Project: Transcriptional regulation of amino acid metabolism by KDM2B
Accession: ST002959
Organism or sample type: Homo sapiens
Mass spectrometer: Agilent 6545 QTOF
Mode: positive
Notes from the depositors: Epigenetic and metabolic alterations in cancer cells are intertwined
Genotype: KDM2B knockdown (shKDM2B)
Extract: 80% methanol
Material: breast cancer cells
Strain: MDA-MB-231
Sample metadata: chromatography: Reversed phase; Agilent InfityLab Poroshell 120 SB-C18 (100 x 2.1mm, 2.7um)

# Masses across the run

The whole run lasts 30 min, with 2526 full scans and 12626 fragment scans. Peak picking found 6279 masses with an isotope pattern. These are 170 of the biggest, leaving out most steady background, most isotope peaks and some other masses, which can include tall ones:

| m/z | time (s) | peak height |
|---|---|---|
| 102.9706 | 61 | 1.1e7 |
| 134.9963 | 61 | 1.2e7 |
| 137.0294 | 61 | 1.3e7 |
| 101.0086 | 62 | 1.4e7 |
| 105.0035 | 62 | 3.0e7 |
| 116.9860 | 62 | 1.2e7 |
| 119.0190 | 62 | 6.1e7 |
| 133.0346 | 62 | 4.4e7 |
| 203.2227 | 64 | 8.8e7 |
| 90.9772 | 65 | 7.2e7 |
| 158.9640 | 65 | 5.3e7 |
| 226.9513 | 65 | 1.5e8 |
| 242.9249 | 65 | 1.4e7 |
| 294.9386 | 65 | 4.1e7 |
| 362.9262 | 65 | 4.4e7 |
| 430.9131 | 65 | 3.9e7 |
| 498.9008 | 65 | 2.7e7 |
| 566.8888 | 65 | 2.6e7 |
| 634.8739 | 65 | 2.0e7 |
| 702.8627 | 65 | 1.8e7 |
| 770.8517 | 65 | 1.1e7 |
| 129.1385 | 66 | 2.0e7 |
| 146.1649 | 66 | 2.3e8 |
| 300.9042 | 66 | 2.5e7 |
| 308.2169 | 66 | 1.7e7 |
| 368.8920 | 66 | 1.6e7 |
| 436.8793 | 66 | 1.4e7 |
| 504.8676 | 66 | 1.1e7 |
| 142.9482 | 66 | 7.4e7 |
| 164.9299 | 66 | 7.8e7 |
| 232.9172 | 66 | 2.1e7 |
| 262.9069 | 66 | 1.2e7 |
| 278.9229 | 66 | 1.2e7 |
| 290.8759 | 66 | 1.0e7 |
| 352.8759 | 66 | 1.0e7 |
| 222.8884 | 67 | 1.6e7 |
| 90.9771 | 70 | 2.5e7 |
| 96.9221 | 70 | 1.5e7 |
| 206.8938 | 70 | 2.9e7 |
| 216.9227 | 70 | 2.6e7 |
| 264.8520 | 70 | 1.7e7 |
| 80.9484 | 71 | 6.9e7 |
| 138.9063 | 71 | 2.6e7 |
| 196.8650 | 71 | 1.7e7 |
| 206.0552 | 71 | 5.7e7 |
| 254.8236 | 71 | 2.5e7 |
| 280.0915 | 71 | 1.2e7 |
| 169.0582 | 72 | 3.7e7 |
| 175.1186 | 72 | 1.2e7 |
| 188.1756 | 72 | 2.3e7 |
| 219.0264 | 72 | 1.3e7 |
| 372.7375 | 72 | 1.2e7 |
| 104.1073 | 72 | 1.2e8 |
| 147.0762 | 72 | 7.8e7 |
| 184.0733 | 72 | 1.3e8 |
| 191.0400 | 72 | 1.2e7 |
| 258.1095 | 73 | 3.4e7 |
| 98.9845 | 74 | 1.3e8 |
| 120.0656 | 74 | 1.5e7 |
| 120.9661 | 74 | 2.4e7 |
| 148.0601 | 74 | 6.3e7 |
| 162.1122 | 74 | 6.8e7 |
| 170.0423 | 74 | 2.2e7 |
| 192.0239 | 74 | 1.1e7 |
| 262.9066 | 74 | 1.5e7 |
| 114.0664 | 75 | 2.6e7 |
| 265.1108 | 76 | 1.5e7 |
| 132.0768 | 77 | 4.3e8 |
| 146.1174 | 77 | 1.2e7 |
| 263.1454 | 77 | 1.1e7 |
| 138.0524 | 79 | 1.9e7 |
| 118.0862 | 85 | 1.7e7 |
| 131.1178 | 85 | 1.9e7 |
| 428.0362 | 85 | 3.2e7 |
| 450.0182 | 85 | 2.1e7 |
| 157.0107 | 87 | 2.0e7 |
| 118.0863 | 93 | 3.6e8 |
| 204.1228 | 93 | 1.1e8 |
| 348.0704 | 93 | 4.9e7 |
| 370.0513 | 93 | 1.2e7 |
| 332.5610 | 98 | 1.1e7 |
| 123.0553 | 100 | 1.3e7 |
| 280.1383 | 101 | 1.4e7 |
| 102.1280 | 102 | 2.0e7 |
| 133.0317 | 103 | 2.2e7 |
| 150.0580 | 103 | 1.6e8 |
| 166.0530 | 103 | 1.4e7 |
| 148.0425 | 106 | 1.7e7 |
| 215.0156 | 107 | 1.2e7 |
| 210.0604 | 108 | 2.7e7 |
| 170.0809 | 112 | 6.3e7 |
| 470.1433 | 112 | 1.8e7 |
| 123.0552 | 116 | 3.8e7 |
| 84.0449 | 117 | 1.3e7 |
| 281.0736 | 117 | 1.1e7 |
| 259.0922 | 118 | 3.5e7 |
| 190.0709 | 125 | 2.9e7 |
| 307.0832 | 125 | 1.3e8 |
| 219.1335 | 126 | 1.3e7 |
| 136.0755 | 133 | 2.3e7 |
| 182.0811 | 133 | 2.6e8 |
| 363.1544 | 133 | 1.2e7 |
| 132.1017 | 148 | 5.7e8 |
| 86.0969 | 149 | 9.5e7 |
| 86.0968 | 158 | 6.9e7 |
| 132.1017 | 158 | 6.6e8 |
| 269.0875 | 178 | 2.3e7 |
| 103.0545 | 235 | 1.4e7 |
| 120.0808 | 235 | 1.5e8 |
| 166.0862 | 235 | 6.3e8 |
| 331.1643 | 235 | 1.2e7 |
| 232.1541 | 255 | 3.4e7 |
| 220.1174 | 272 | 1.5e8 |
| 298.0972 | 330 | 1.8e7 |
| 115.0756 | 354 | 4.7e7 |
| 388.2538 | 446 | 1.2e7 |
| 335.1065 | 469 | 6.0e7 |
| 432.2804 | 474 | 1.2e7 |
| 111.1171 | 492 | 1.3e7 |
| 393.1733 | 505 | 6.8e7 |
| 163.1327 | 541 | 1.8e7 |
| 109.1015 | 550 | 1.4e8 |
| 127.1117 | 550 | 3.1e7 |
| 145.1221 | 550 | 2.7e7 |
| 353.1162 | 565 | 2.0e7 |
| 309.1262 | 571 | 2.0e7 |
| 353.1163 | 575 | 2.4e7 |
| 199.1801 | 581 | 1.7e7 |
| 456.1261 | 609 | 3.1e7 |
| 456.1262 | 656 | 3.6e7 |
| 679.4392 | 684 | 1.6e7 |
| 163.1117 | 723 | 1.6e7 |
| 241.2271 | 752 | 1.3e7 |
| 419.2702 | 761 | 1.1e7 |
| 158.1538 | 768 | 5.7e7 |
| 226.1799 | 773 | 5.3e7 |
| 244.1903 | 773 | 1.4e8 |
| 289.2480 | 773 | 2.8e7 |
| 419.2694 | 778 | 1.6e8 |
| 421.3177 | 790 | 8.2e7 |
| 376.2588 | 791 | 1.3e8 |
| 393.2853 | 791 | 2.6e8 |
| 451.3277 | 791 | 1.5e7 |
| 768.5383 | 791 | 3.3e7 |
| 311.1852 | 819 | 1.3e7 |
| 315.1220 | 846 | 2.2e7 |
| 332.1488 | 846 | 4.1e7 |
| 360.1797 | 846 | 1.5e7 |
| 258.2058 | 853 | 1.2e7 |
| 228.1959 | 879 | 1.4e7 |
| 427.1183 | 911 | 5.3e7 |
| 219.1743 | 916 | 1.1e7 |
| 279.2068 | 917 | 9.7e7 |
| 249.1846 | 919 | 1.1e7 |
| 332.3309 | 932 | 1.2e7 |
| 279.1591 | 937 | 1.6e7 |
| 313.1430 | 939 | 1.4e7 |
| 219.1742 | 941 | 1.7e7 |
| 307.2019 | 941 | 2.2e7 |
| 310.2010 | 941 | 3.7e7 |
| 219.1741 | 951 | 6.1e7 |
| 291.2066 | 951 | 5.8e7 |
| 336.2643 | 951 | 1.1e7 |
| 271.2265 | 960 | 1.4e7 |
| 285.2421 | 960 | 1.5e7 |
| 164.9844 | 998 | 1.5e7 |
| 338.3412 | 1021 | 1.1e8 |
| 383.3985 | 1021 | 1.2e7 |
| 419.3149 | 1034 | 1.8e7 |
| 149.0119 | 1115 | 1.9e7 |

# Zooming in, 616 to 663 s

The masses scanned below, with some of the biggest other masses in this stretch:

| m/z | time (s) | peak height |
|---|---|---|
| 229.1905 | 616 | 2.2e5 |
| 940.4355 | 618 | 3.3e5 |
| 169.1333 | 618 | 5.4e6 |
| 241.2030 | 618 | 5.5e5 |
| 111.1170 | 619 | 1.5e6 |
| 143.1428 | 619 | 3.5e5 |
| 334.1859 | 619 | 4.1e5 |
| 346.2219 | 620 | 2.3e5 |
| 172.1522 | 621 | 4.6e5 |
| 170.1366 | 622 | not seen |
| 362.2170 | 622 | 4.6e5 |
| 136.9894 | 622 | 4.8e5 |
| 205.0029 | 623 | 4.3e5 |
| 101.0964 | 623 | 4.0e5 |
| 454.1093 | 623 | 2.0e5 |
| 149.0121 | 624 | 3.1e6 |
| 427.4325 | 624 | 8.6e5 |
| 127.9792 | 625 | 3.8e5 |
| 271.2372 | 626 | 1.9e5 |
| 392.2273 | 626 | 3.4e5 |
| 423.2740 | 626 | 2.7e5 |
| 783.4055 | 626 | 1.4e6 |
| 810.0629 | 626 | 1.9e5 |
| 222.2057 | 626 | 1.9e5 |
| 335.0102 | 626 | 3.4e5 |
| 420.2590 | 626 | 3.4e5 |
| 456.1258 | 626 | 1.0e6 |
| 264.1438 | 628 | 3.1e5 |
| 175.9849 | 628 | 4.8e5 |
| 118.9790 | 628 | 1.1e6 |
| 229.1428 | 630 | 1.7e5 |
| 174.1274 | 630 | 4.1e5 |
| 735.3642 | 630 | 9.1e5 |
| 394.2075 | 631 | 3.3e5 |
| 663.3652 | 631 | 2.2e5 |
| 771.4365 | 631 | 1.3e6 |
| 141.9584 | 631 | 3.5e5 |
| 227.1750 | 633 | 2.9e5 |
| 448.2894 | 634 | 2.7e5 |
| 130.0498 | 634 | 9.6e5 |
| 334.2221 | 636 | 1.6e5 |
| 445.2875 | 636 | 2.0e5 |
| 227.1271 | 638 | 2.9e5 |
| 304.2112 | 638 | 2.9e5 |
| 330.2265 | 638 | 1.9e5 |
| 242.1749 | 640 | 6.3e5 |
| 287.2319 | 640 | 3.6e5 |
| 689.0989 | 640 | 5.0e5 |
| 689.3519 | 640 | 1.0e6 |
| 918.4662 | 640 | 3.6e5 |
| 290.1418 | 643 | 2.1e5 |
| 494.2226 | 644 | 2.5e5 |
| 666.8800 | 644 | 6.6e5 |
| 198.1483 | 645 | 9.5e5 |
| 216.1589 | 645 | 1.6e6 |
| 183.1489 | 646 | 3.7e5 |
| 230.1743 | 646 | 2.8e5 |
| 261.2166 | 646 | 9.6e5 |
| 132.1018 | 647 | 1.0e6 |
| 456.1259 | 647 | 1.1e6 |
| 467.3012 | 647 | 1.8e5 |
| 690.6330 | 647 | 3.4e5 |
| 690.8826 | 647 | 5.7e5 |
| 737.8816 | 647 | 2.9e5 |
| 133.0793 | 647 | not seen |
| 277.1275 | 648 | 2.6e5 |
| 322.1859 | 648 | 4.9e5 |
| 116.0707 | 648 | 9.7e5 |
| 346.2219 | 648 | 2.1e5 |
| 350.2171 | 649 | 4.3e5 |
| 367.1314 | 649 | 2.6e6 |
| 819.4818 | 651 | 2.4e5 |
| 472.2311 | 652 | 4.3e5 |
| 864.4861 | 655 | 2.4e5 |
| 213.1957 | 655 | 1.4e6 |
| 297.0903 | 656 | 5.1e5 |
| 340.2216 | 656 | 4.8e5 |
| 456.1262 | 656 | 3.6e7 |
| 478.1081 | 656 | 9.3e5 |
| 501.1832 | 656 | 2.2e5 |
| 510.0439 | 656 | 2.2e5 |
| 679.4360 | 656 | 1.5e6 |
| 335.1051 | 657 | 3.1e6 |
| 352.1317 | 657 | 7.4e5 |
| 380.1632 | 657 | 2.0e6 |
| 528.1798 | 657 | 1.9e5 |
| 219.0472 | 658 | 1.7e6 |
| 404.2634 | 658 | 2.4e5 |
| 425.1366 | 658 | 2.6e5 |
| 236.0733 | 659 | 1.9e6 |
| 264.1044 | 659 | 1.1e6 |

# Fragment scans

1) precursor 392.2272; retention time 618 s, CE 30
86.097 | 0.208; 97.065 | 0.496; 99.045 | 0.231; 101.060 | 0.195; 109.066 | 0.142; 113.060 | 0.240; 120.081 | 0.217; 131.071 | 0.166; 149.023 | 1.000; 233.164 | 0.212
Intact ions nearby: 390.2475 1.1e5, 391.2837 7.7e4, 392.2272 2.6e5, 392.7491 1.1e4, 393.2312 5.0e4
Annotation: The ion is C18H34NO8+. Confidence 0.99.
Peaks: 131.071: C6H11O3+ | 113.060: C6H9O2+ | 109.066: C7H9O+ | 101.060: C5H9O2+ | 99.045: C5H7O2+ | 97.065: C6H9O+

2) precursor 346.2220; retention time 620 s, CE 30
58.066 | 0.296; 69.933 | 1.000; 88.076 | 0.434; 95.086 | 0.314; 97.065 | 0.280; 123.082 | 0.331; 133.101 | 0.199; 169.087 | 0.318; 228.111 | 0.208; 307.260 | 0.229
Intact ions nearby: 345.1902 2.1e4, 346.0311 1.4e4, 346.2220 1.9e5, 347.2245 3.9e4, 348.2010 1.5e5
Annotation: Best ion formula, uncertain: C17H32NO6+. This scan alone may not settle the call. Confidence 0.72.
Peaks: 169.087: C9H13O3+ | 133.101: C10H13+ | 123.082: C8H11O+ | 97.065: C6H9O+ | 95.086: C7H11+ | 88.076: C4H10NO+ | 58.066: C3H8N+

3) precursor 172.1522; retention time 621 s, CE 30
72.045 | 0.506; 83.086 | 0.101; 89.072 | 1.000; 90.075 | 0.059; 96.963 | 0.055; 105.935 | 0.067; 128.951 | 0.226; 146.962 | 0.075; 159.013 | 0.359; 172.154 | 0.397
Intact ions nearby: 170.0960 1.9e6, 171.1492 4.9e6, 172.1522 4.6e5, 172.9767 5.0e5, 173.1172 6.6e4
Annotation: Ion C9H19N2O+, likely [M+H]+ of C9H18N2O; structure open. The selected precursor is its M+1 isotope peak. Confidence 0.90.

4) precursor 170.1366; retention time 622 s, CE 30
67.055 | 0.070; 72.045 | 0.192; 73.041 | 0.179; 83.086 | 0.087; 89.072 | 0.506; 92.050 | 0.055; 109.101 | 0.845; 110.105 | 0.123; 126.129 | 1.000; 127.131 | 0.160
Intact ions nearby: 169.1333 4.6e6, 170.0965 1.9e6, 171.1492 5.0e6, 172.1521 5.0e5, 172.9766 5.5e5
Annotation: Ion C9H17N2O+, likely [M+H]+ of C9H16N2O; structure open. The selected precursor is its M+1 isotope peak. Confidence 0.78.

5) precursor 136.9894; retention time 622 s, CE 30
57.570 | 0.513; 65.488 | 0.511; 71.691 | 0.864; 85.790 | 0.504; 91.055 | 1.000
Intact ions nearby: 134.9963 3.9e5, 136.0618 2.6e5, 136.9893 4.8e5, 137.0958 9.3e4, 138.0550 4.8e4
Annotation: Reads as iron adduct ion (FeC2H9O3+). This scan alone may not settle the call. Confidence 0.93.

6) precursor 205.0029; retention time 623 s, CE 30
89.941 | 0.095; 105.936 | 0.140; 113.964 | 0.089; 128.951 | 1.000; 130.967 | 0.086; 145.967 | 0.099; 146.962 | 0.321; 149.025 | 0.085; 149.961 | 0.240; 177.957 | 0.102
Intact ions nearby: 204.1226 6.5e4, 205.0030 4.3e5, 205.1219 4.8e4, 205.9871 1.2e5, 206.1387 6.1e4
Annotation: Likely inorganic or metal-containing ion. Confidence 0.80.

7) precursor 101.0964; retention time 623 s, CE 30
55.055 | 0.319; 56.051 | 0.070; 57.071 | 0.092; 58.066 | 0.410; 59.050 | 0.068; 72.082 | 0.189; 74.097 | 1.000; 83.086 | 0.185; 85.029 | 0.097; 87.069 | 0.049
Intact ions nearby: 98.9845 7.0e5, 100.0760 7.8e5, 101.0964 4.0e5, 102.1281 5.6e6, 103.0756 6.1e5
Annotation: Losses from the precursor: H2O to 83.086, C2H6O to 55.055. Fragments with one fitting formula: 83.086 C6H11+.

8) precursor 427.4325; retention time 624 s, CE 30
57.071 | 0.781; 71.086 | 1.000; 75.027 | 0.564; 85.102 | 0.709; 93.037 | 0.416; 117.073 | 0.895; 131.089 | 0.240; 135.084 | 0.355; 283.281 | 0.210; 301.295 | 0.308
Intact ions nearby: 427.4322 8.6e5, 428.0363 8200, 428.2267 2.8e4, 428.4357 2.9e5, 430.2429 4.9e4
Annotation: Fragments with one fitting formula: 85.102 C6H13+, 71.086 C5H11+.

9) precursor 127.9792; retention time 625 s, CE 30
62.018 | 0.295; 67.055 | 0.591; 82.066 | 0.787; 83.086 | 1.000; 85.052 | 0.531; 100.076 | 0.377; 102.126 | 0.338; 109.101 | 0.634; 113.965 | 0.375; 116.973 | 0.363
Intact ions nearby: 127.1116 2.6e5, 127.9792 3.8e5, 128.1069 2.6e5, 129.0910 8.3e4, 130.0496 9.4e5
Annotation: Reads as iron adduct ion (FeC3H6NO+). This scan alone may not settle the call. Confidence 0.92.

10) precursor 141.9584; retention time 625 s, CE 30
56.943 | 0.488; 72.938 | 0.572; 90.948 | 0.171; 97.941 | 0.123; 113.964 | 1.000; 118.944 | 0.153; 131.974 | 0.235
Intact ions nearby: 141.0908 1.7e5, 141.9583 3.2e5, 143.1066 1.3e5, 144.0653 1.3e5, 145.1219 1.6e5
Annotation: Likely inorganic or metal-containing ion. Confidence 0.80.

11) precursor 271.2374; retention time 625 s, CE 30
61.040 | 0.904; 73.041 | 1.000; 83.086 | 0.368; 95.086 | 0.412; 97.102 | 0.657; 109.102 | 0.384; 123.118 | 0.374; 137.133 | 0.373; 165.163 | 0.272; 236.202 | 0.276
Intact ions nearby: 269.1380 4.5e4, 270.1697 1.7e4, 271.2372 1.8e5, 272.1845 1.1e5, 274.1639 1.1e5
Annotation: Best ion formula, uncertain: C15H31N2O2+. Confidence 0.51.
Peaks: 236.202: C15H26NO+ (H2O + NH3 lost) | 137.133: C10H17+ | 123.118: C9H15+ | 109.102: C8H13+ | 97.102: C7H13+ | 95.086: C7H11+ | 83.086: C6H11+ | 73.041: C2H5N2O+

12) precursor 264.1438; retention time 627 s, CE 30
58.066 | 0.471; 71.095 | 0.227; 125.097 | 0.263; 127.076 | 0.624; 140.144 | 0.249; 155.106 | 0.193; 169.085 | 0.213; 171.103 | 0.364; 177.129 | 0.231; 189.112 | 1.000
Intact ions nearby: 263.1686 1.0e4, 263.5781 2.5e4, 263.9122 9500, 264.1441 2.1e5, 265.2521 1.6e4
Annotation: Best ion formula, uncertain: C11H22NO6+. Confidence 0.51.
Peaks: 189.112: C9H17O4+ (C2H5NO2 lost) | 171.103: C9H15O3+ (C2H7NO3 lost) | 140.144: C9H18N+ | 127.076: C7H11O2+ | 125.097: C8H13O+ | 58.066: C3H8N+

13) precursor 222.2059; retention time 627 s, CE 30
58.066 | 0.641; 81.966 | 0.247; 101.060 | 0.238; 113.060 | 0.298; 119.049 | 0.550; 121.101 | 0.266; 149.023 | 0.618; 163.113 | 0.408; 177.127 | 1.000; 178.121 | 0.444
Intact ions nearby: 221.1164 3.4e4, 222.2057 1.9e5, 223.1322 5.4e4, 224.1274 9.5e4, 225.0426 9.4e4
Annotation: Unknown.

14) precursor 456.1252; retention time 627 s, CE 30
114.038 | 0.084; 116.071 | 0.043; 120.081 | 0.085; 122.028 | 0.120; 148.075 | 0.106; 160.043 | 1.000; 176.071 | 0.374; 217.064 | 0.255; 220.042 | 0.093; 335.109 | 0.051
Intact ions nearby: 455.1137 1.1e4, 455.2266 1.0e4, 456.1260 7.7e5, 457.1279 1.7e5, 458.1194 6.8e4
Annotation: Tentatively benzylpenicilloyl-cysteine, CC1(C)SC(C(NC(=O)Cc2ccccc2)C(=O)NC(CS)C(=O)O)NC1C(=O)O or a related isomer (C19H25N3O6S2, [M+H]+). Confidence 0.61.
Peaks: 335.109: C16H19N2O4S+ | 176.071: C10H10NO2+ | 160.043: C6H10NO2S+ | 122.028: C3H8NO2S+ | 120.081: C8H10N+ | 116.071: C5H10NO2+ | 114.038: C5H8NS+

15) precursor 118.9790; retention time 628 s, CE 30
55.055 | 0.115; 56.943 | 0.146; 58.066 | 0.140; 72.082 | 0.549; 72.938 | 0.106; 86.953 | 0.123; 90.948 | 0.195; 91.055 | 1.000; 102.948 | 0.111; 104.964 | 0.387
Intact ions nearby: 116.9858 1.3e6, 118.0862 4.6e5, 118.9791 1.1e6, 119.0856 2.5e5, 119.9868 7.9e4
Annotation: Likely inorganic or metal-containing ion. This scan alone may not settle the call. Confidence 0.78.

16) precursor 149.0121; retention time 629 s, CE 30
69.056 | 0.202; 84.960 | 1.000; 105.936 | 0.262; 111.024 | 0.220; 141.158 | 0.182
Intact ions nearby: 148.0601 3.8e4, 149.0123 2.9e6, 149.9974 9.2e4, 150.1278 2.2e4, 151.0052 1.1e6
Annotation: Likely inorganic or metal-containing ion. This scan alone may not settle the call. Confidence 0.78.

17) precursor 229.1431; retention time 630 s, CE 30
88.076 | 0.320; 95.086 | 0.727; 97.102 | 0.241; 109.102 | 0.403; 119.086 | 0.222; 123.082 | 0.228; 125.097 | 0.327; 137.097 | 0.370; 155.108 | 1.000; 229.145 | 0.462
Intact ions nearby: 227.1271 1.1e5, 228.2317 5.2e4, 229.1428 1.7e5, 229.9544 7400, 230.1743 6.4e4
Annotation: Ion C12H21O4+, likely [M+H]+ of C12H20O4; structure open. Confidence 0.94.
Peaks: 229.145: precursor | 155.108: C9H15O2+ (C3H6O2 lost) | 137.097: C9H13O+ (C3H8O3 lost) | 125.097: C8H13O+ | 123.082: C8H11O+ | 119.086: C9H11+ | 109.102: C8H13+ | 97.102: C7H13+ | 95.086: C7H11+

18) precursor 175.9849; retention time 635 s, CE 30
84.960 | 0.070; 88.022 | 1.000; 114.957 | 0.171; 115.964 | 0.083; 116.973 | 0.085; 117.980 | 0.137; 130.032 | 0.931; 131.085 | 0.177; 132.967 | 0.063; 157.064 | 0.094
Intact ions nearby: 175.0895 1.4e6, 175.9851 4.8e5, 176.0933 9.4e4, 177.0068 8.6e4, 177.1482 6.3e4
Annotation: Likely inorganic or metal-containing ion. This scan alone may not settle the call. Confidence 0.78.

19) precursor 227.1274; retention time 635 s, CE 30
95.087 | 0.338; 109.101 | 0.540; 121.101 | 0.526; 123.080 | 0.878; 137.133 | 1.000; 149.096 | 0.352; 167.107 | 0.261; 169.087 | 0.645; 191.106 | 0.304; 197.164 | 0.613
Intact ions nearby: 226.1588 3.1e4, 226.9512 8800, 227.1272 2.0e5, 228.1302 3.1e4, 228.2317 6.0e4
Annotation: The ion is C12H19O4+. Confidence 0.99.
Peaks: 169.087: C9H13O3+ (C3H6O lost) | 167.107: C10H15O2+ (C2H4O2 lost) | 149.096: C10H13O+ (C2H6O3 lost) | 137.133: C10H17+ (C2H2O4 lost) | 123.080: C8H11O+ | 121.101: C9H13+ | 109.101: C8H13+ | 95.087: C7H11+

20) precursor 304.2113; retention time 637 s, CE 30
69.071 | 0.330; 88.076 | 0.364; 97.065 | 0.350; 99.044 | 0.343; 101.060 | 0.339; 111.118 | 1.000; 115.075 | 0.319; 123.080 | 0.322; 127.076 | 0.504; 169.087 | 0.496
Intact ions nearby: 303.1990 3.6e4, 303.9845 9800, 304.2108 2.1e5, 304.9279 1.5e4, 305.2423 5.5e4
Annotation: Best ion formula, uncertain: C15H30NO5+. This scan alone may not settle the call. Confidence 0.77.
Peaks: 127.076: C7H11O2+ | 123.080: C8H11O+ | 115.075: C6H11O2+ | 111.118: C8H15+ | 101.060: C5H9O2+ | 99.044: C5H7O2+ | 97.065: C6H9O+ | 88.076: C4H10NO+ | 69.071: C5H9+

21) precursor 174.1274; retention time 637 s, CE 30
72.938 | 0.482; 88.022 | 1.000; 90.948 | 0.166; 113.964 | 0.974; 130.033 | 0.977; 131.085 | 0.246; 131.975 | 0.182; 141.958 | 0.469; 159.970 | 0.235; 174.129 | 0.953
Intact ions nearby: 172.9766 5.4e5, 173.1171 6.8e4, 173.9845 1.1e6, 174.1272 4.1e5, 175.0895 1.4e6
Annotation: The ion is C12H16N+. Another ion of the same compound would help confirm this. Some main peaks are unassigned, so the spectrum may be mixed. The spectrum may be mixed.

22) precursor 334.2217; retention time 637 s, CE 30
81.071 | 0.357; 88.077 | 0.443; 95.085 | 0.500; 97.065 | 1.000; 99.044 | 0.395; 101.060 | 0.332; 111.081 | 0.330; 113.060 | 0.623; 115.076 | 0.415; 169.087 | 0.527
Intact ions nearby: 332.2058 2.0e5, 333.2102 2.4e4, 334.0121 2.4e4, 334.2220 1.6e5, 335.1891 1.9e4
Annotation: The ion is C16H32NO6+. Confidence 0.96.
Peaks: 169.087: C9H13O3+ | 115.076: C6H11O2+ | 113.060: C6H9O2+ | 111.081: C7H11O+ | 101.060: C5H9O2+ | 99.044: C5H7O2+ | 97.065: C6H9O+ | 95.085: C7H11+ | 81.071: C6H9+

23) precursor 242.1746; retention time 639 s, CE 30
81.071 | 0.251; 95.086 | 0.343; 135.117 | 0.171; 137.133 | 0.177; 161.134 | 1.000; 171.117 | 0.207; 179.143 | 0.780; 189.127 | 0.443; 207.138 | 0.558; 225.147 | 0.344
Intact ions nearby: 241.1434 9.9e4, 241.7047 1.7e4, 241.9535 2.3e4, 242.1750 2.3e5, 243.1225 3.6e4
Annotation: The ion is C13H24NO3+. Confidence 0.99.
Peaks: 207.138: C13H19O2+ (H2O + NH3 lost) | 171.117: C13H15+ | 161.134: C12H17+ | 137.133: C10H17+ | 135.117: C10H15+ | 95.086: C7H11+ | 81.071: C6H9+

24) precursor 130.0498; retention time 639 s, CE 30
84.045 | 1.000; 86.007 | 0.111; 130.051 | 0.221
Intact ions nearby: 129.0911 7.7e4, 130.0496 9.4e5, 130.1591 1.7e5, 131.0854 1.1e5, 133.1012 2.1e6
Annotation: The ion is C5H8NO3+. Confidence 0.99. Likely class: Carboxylic acids and derivatives.
Peaks: 130.051: precursor | 84.045: C4H6NO+ (CH2O2 lost)

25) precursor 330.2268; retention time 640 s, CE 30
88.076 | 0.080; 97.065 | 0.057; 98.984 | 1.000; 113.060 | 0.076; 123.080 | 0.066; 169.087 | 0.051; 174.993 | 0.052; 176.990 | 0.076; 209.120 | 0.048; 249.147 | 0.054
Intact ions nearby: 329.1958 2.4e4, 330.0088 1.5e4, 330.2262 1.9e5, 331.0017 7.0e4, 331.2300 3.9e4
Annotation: Best ion formula, uncertain: C17H32NO5+. This spectrum alone may not be enough to confirm it. Some main peaks are unassigned, so the spectrum may be mixed.

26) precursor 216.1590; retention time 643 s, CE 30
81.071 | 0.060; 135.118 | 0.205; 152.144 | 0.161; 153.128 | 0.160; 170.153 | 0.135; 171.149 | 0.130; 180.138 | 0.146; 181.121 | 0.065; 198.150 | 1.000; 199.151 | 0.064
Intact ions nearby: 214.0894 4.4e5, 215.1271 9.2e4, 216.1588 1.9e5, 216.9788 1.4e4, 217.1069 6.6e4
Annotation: Ion C11H22NO3+, likely [M+H]+ of C11H21NO3; structure open. Confidence 0.95.
Chance of each structure for C11H21NO3 [M+H]+: 0.19 11-amino-11-oxoundecanoic acid, NC(=O)CCCCCCCCCC(=O)O (in silico) | 0.03 11-amino-2-oxoundecanoic acid, NCCCCCCCCCC(=O)C(=O)O | 0.78 other
Peaks: 198.150: C11H20NO2+ (H2O lost) | 180.138: C11H18NO+ (2 H2O lost) | 153.128: C10H17O+ (CH5NO2 lost) | 152.144: C10H18N+ (CH2O2 + H2O lost) | 135.118: C10H15+ | 81.071: C6H9+

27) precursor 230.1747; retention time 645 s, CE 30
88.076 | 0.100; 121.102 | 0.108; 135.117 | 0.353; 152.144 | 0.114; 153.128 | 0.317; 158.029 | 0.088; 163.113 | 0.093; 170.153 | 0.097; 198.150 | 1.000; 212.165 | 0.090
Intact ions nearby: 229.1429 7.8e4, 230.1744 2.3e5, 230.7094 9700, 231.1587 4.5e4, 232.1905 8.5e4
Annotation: Ion C12H24NO3+, likely [M+H]+ of C12H23NO3; structure open. Confidence 0.96. Likely class: Fatty Acyls.
Peaks: 212.165: C12H22NO2+ (H2O lost) | 198.150: C11H20NO2+ (CH4O lost) | 163.113: C11H15O+ | 153.128: C10H17O+ (C2H7NO2 lost) | 152.144: C10H18N+ (C2H6O3 lost) | 135.117: C10H15+ | 121.102: C9H13+ | 88.076: C4H10NO+

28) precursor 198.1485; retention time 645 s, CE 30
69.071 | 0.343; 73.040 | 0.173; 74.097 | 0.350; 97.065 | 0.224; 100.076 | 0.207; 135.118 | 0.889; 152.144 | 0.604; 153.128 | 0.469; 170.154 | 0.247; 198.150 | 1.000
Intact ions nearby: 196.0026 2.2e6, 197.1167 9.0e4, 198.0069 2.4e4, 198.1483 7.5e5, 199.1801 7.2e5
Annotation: Appears at about the same time as scan 26, and together they fit one molecule, C11H21NO3, as [M+H]+ there and [M+H-H2O]+ here. That would make the ion C11H20NO2+.
Peaks: 198.150: precursor | 170.154: C10H20NO+ (CO lost) | 153.128: C10H17O+ (CH3NO lost) | 152.144: C10H18N+ (CH2O2 lost) | 135.118: C10H15+ (CH5NO2 lost) | 100.076: C5H10NO+ (C6H10O lost) | 97.065: C6H9O+ | 74.097: C4H12N+ | 69.071: C5H9+

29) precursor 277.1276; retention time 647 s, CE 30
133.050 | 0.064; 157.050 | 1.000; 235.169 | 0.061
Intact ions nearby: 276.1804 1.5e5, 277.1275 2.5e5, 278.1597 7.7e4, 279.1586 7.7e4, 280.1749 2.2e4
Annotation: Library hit: Triethyl citrate; C12H20O7; [M+H]+; CCOC(=O)CC(O)(CC(=O)OCC)C(=O)OCC. Compound class: Organic acids and derivatives / Carboxylic acids and derivatives.
Peaks: 157.050: C7H9O4+ | 133.050: C5H9O4+

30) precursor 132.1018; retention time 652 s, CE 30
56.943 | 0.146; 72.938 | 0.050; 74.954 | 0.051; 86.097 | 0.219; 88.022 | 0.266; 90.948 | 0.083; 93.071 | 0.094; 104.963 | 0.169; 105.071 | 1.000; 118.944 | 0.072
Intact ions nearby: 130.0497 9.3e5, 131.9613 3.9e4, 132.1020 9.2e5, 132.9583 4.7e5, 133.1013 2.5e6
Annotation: The ion is C6H14NO2+. Some main peaks are unassigned, so the spectrum may be mixed.

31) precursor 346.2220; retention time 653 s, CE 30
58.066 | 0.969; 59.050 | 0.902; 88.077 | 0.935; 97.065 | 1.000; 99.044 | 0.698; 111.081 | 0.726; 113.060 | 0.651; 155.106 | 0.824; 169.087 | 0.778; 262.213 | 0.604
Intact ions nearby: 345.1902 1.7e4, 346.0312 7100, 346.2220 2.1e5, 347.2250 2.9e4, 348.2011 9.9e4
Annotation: Best ion formula, uncertain: C17H32NO6+. This scan alone may not settle the call. Confidence 0.78.
Peaks: 169.087: C9H13O3+ | 113.060: C6H9O2+ | 111.081: C7H11O+ | 99.044: C5H7O2+ | 97.065: C6H9O+ | 88.077: C4H10NO+ | 59.050: C3H7O+ | 58.066: C3H8N+

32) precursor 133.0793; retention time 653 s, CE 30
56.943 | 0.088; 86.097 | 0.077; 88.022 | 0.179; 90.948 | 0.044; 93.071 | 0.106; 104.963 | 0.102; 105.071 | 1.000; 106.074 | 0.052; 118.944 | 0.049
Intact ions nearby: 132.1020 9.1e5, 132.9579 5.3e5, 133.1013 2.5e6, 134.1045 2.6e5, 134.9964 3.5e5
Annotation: Best ion formula, uncertain: C5H13N2S+. Some main peaks are unassigned, so the spectrum may be mixed.

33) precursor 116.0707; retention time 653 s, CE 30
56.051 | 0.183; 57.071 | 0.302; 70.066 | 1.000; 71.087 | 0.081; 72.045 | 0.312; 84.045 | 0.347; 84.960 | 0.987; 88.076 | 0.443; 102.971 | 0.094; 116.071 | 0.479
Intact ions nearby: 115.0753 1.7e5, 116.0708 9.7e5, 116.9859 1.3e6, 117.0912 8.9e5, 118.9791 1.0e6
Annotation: Ion C5H10NO2+, likely [M+H]+ of C5H9NO2; structure open. Confidence 0.75.
Peaks: 116.071: precursor | 88.076: C4H10NO+ (CO lost) | 84.045: C4H6NO+ (CH4O lost) | 72.045: C3H6NO+ (C2H4O lost) | 70.066: C4H8N+ (CH2O2 lost) | 57.071: C4H9+ (CHNO2 lost) | 56.051: C3H6N+ (C2H4O2 lost)

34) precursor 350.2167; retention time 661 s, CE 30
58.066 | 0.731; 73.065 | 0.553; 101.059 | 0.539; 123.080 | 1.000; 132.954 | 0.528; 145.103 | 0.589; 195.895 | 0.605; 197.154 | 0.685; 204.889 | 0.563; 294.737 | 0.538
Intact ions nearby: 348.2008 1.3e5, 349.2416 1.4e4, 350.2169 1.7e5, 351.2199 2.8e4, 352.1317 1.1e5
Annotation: Best ion formula, uncertain: C16H32NO7+. Confidence 0.51.
Chance of each structure for C16H28O7 [M+NH4]+: 0.11 CC(=O)OCC1OC(OCCCCO)C(C)C(C)C1OC(C)=O | 0.89 other
Peaks: 197.154: C12H21O2+ | 145.103: C11H13+ | 123.080: C8H11O+ | 101.059: C5H9O2+ | 73.065: C4H9O+ | 58.066: C3H8N+

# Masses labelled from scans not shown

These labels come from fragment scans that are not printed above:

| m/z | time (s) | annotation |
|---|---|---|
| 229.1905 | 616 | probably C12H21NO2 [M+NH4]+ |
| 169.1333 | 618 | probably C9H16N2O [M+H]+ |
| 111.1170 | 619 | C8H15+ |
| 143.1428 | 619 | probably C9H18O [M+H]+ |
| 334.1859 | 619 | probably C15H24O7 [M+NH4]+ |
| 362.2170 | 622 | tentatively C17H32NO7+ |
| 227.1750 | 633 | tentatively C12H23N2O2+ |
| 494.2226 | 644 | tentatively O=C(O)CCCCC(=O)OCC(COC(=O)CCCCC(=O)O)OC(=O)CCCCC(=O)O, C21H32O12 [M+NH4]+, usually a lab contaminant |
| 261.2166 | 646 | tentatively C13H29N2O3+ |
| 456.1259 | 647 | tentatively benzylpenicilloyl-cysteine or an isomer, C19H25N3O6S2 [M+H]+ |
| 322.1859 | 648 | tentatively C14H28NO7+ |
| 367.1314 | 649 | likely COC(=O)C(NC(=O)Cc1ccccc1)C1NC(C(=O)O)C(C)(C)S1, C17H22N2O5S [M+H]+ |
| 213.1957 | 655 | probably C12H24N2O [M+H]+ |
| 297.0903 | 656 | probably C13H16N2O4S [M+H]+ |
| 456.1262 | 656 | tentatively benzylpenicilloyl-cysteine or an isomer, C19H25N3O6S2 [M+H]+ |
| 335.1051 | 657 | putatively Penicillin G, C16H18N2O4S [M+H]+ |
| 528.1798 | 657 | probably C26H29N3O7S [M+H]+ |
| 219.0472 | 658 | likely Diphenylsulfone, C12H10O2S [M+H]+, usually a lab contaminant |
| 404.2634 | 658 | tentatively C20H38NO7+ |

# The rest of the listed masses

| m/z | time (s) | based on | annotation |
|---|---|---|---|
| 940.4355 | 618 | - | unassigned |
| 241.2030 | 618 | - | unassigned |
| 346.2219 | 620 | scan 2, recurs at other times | tentatively C17H32NO6+ (perhaps background, or a peak's tail) |
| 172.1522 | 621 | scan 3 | perhaps an isotope peak of C9H19N2O+ |
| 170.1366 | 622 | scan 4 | perhaps an isotope peak of C9H17N2O+ (not in the survey scan, so doubtful) |
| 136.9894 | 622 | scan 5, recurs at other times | probably an iron adduct ion (perhaps background, or a peak's tail) |
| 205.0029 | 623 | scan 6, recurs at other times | probably an inorganic or metal-containing ion (perhaps background, or a peak's tail) |
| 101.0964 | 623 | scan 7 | unassigned |
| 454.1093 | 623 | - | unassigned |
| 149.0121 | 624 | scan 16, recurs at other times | probably an inorganic or metal-containing ion (perhaps background, or a peak's tail) |
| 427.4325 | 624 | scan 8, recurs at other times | unassigned (perhaps background, or a peak's tail) |
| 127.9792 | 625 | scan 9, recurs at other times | probably an iron adduct ion (perhaps background, or a peak's tail) |
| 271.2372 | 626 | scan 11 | tentatively C15H31N2O2+ |
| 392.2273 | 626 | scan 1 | C18H34NO8+ |
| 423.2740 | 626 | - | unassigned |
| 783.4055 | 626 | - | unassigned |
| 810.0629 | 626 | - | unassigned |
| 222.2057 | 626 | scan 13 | unassigned |
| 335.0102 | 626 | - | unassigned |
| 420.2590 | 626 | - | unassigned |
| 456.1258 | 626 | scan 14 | tentatively benzylpenicilloyl-cysteine or an isomer, C19H25N3O6S2 [M+H]+ |
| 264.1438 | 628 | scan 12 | tentatively C11H22NO6+ |
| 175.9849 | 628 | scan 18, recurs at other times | probably an inorganic or metal-containing ion (perhaps background, or a peak's tail) |
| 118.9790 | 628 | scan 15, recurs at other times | probably an inorganic or metal-containing ion (perhaps background, or a peak's tail) |
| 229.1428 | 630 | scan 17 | probably C12H20O4 [M+H]+ |
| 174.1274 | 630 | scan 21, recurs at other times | probably C12H16N+ (the spectrum may be mixed) (perhaps background, or a peak's tail) |
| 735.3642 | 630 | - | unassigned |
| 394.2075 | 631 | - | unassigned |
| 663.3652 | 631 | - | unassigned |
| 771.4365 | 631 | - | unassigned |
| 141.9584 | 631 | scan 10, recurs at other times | probably an inorganic or metal-containing ion (perhaps background, or a peak's tail) |
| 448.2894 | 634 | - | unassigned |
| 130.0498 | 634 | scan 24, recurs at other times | C5H8NO3+ (perhaps background, or a peak's tail) |
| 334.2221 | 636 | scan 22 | C16H32NO6+ |
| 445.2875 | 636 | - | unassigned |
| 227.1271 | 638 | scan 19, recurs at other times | C12H19O4+ (perhaps background, or a peak's tail) |
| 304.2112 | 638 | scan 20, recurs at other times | tentatively C15H30NO5+ (perhaps background, or a peak's tail) |
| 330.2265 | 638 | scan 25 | tentatively C17H32NO5+ (the spectrum may be mixed) |
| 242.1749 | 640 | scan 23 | C13H24NO3+ |
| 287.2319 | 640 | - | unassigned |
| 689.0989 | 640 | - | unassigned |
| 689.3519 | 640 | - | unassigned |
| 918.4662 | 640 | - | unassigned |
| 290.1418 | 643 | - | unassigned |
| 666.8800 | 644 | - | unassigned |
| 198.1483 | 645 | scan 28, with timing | probably [M+H-H2O]+ of the molecule that gives 216.1589 (C11H21NO3) |
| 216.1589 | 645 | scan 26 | probably C11H21NO3 [M+H]+ |
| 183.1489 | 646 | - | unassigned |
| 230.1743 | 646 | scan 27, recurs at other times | probably C12H23NO3 [M+H]+ (perhaps background, or a peak's tail) |
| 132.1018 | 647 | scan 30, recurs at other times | probably C6H14NO2+ (the spectrum may be mixed) (perhaps background, or a peak's tail) |
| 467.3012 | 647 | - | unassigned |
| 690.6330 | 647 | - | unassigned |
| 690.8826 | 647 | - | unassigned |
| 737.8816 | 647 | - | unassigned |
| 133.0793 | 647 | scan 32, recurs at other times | tentatively C5H13N2S+ (the spectrum may be mixed) (not in the survey scan, so doubtful) (perhaps background, or a peak's tail) |
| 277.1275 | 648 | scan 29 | putatively Triethyl citrate, C12H20O7 [M+H]+, usually a lab contaminant |
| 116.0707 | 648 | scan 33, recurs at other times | probably C5H9NO2 [M+H]+ (perhaps background, or a peak's tail) |
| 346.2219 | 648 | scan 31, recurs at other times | tentatively C17H32NO6+ (perhaps background, or a peak's tail) |
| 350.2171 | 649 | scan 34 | tentatively C16H32NO7+ |
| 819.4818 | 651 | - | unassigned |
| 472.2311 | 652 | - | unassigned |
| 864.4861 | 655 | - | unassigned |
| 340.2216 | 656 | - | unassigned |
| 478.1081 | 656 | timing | probably [M+Na]+ of the molecule that gives 456.1262 (tentatively benzylpenicilloyl-cysteine or an isomer) |
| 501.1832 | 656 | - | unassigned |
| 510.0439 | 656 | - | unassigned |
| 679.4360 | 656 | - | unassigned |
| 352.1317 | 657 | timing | probably [M+NH4]+ of the molecule that gives 335.1051 (putatively Penicillin G) |
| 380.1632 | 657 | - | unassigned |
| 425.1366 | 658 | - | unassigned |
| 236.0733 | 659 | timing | probably [M+NH4]+ of the molecule that gives 219.0472 (likely Diphenylsulfone), usually a lab contaminant |
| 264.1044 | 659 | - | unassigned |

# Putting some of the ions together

- At 645 s, 2 masses probably come from one molecule, C11H21NO3: 216.1589 [M+H]+ and 198.1483 [M+H-H2O]+.
- At 656 s, 2 masses probably come from one molecule, tentatively benzylpenicilloyl-cysteine or an isomer (C19H25N3O6S2): 456.1262 [M+H]+ and 478.1081 [M+Na]+.
- At 657 s, 2 masses probably come from one molecule, putatively Penicillin G (C16H18N2O4S): 335.1051 [M+H]+ and 352.1317 [M+NH4]+.
- At 658 s, 2 masses probably come from one molecule, likely Diphenylsulfone (C12H10O2S), usually a lab contaminant: 219.0472 [M+H]+ and 236.0733 [M+NH4]+.